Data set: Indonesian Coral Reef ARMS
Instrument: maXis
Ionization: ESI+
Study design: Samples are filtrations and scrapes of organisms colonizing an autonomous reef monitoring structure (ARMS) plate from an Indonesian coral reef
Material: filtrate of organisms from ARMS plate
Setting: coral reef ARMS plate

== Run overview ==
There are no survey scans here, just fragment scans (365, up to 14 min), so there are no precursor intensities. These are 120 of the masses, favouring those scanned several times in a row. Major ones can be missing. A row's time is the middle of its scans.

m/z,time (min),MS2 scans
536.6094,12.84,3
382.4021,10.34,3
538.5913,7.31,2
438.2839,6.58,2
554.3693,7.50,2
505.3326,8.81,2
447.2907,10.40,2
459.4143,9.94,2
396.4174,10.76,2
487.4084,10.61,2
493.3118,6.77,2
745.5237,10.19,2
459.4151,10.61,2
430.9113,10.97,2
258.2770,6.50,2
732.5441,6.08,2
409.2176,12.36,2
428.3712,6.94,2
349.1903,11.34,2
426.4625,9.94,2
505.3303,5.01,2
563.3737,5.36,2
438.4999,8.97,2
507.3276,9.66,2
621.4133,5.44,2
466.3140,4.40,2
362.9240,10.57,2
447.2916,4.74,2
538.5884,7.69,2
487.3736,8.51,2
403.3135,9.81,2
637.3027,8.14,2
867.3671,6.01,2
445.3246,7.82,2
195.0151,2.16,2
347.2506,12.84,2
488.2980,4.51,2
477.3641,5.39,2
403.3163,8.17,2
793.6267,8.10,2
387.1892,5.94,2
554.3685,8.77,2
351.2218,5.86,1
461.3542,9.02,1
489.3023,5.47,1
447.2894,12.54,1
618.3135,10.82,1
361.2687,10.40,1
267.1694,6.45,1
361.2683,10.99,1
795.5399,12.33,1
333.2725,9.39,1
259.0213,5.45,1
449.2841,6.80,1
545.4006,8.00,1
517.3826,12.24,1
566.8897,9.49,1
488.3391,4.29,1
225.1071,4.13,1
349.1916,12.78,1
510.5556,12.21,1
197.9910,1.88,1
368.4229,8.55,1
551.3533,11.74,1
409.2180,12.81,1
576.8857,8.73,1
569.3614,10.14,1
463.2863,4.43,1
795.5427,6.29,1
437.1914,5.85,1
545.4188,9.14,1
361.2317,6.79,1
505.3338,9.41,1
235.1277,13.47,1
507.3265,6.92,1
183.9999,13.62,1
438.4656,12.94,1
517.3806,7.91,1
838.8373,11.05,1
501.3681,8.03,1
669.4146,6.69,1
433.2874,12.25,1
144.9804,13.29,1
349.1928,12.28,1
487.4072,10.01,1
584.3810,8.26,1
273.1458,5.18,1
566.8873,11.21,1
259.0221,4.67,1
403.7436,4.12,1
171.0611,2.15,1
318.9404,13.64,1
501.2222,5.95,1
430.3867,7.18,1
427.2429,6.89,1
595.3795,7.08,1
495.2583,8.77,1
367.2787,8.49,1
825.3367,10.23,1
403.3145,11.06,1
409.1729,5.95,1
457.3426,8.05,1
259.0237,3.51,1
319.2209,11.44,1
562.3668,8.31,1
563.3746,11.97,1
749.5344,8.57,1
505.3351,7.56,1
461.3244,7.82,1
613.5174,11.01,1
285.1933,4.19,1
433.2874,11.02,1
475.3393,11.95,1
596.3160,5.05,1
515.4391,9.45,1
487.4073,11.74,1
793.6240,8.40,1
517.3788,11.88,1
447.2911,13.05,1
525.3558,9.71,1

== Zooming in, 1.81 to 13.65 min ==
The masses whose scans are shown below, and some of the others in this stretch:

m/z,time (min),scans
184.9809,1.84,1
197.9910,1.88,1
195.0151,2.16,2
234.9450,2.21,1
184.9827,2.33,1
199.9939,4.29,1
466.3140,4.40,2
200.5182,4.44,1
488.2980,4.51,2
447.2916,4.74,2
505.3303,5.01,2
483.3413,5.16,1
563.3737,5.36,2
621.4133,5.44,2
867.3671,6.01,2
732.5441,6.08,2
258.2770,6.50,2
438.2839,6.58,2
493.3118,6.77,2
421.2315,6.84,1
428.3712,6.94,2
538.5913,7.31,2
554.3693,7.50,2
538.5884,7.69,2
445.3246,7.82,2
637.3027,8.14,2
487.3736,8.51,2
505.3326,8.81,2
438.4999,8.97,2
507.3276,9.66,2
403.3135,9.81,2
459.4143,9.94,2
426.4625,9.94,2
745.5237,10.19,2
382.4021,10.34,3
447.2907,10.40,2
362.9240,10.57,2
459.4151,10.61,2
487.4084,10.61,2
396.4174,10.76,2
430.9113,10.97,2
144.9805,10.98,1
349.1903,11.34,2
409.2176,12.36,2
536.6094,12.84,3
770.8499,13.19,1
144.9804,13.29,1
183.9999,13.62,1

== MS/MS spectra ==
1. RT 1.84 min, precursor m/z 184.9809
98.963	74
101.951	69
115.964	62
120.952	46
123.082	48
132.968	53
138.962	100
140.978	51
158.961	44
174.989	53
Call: Reads as inorganic or metal-containing ion. Confidence 0.65.

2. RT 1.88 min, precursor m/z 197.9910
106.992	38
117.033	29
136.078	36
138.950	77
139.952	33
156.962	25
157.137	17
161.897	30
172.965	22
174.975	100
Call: Reads as inorganic or metal-containing ion. Confidence 0.65.

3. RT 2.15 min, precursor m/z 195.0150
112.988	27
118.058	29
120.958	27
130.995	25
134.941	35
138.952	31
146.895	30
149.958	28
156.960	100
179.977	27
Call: Reads as inorganic or metal-containing ion. Confidence 0.65.

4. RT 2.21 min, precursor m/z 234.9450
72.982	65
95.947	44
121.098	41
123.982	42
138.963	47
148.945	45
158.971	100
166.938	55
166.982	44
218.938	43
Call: Reads as inorganic or metal-containing ion. Confidence 0.65.

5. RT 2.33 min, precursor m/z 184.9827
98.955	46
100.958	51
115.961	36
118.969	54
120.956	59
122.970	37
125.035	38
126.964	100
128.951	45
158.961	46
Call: Reads as inorganic or metal-containing ion. Confidence 0.65.

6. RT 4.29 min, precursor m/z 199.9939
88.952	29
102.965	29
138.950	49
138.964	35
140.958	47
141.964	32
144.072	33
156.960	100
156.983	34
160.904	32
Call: Reads as inorganic or metal-containing ion. Confidence 0.65.

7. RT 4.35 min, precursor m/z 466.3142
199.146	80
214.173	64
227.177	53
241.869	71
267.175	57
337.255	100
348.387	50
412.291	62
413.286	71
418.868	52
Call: Ion formula probably C26H44NO6+. A better scan would help confirm this. Some main peaks are unassigned, so the spectrum may be mixed.

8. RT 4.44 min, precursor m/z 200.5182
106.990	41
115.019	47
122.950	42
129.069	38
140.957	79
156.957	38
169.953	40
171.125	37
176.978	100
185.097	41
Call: Reads as inorganic or metal-containing ion. Confidence 0.65.

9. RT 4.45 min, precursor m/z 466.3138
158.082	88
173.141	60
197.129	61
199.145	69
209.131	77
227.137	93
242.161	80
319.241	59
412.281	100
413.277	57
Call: Assigned ions: 319.241 C24H31+, 209.131 C16H17+, 158.082 C7H12NO3+. Ion formula probably C26H44NO6+. Some main peaks are unassigned, so the spectrum may be mixed.

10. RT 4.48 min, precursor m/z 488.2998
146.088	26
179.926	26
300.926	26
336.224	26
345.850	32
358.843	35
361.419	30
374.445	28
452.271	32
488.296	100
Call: Ion formula probably C26H43NNaO6+. This ion alone may not settle the call. Some main peaks are unassigned, so the spectrum may be mixed.

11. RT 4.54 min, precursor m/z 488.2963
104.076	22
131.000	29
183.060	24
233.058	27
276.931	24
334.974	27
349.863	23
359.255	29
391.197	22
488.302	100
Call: Ion formula probably C26H43NNaO6+. This ion alone may not settle the call. Some main peaks are unassigned, so the spectrum may be mixed.

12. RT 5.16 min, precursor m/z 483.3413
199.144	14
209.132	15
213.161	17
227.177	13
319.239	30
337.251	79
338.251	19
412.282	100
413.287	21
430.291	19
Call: Fragments: 430.291 C26H40NO4+, 319.239 C19H31N2O2+, 213.161 C11H21N2O2+, 209.132 C16H17+. [M+NH4]+ of C26H43NO6; best candidate, uncertain: glycocholic acid, CC(CCC(=O)NCC(=O)O)C1CCC2C3C(O)CC4CC(O)CCC4(C)C3CC(O)C12C. Confidence 0.68. Likely class: Steroids and steroid derivatives.
Candidates for C26H43NO6 [M+NH4]+, with the chance of each:
glycocholic acid, CC(CCC(=O)NCC(=O)O)C1CCC2C3C(O)CC4CC(O)CCC4(C)C3CC(O)C12C: 0.68
glycohyocholic acid, CC(CCC(=O)NCC(=O)O)C1CCC2C3C(O)C(O)C4CC(O)CCC4(C)C3CCC12C: 0.06
CC(CCC(=O)NCC(=O)O)C1CCC2C3(O)CCC4CC(O)CCC4(C)C3CC(O)C12C: 0.03
not listed: 0.23

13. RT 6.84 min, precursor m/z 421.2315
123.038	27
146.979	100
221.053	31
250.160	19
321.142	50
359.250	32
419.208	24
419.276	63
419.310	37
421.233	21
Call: Ion formula probably C18H39NaO7P+. Some main peaks are unassigned, so the spectrum may be mixed.

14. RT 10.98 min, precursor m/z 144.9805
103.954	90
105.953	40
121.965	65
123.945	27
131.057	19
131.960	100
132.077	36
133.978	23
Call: Reads as inorganic or metal-containing ion. Confidence 0.80.

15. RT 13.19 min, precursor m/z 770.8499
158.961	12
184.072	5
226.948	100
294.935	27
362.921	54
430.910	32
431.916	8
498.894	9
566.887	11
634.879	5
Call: Reads as salt cluster ion. Confidence 0.90.

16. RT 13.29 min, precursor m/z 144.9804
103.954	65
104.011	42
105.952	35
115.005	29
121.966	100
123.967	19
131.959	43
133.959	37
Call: Reads as inorganic or metal-containing ion. Confidence 0.80.

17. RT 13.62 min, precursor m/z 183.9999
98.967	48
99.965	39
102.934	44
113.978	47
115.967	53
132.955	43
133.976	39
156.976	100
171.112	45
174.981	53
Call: Reads as inorganic or metal-containing ion. Confidence 0.65.

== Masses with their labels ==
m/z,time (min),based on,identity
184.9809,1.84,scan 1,probably an inorganic or metal-containing ion
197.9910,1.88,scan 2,probably an inorganic or metal-containing ion
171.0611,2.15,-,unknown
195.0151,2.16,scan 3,probably an inorganic or metal-containing ion
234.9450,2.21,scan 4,probably an inorganic or metal-containing ion
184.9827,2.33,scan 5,probably an inorganic or metal-containing ion
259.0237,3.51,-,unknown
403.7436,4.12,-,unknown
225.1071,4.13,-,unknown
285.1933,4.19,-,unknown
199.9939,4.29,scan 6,probably an inorganic or metal-containing ion
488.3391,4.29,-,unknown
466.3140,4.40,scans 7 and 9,tentatively C26H44NO6+ (the spectrum may be mixed)
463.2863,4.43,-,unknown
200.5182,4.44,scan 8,probably an inorganic or metal-containing ion
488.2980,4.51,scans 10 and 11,tentatively C26H43NNaO6+ (the spectrum may be mixed)
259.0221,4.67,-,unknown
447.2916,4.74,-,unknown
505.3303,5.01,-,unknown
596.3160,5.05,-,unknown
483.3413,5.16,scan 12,"tentatively glycocholic acid, C26H43NO6 [M+NH4]+"
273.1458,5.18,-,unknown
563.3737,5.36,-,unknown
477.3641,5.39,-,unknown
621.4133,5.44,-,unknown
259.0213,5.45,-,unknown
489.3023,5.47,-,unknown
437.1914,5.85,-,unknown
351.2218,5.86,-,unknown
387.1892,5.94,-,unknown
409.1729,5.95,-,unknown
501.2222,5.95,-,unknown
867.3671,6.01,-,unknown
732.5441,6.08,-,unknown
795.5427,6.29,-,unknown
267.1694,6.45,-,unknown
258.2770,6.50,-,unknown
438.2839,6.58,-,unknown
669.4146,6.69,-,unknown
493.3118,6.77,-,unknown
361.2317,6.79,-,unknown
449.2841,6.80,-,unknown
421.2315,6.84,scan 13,tentatively C18H39NaO7P+ (the spectrum may be mixed)
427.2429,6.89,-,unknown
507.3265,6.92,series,"likely a PEG-type polymer or detergent, one of a series 44.026 Da apart in neutral mass"
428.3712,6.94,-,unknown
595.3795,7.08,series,"likely a PEG-type polymer or detergent, one of a series 44.026 Da apart in neutral mass"
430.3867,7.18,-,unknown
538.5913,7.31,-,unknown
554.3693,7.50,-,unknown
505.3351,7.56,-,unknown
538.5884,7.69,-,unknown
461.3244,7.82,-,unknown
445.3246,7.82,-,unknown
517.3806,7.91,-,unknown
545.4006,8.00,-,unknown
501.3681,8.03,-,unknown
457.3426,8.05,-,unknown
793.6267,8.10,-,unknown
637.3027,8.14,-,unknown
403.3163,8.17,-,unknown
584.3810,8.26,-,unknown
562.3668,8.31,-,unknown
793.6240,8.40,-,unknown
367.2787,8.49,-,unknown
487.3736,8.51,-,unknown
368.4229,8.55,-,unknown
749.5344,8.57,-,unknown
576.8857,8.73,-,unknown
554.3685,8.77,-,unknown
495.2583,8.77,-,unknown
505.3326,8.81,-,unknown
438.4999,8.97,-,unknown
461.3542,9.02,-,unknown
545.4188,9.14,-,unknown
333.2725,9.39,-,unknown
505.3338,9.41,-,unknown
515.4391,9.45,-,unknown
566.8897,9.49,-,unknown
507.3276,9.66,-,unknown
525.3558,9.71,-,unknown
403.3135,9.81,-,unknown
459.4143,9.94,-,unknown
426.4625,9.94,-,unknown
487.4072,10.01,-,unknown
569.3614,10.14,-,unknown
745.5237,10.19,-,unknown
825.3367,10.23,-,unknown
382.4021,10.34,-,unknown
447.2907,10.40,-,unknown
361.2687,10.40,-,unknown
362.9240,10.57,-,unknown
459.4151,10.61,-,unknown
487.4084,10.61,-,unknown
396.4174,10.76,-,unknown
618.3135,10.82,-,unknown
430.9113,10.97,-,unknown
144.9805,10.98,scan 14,probably an inorganic or metal-containing ion
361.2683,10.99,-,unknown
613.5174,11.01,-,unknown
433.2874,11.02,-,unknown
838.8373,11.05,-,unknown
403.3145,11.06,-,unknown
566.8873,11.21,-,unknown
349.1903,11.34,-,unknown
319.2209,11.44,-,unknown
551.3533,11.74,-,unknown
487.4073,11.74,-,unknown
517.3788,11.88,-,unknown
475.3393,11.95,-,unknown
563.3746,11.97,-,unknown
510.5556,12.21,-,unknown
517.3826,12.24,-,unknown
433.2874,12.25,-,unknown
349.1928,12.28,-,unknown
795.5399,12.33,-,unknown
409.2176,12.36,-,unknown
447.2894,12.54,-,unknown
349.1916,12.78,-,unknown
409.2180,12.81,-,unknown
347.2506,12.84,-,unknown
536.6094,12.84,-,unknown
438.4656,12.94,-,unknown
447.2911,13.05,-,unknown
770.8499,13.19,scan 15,probably a salt cluster ion
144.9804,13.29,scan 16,probably an inorganic or metal-containing ion
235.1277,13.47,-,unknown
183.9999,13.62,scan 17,probably an inorganic or metal-containing ion
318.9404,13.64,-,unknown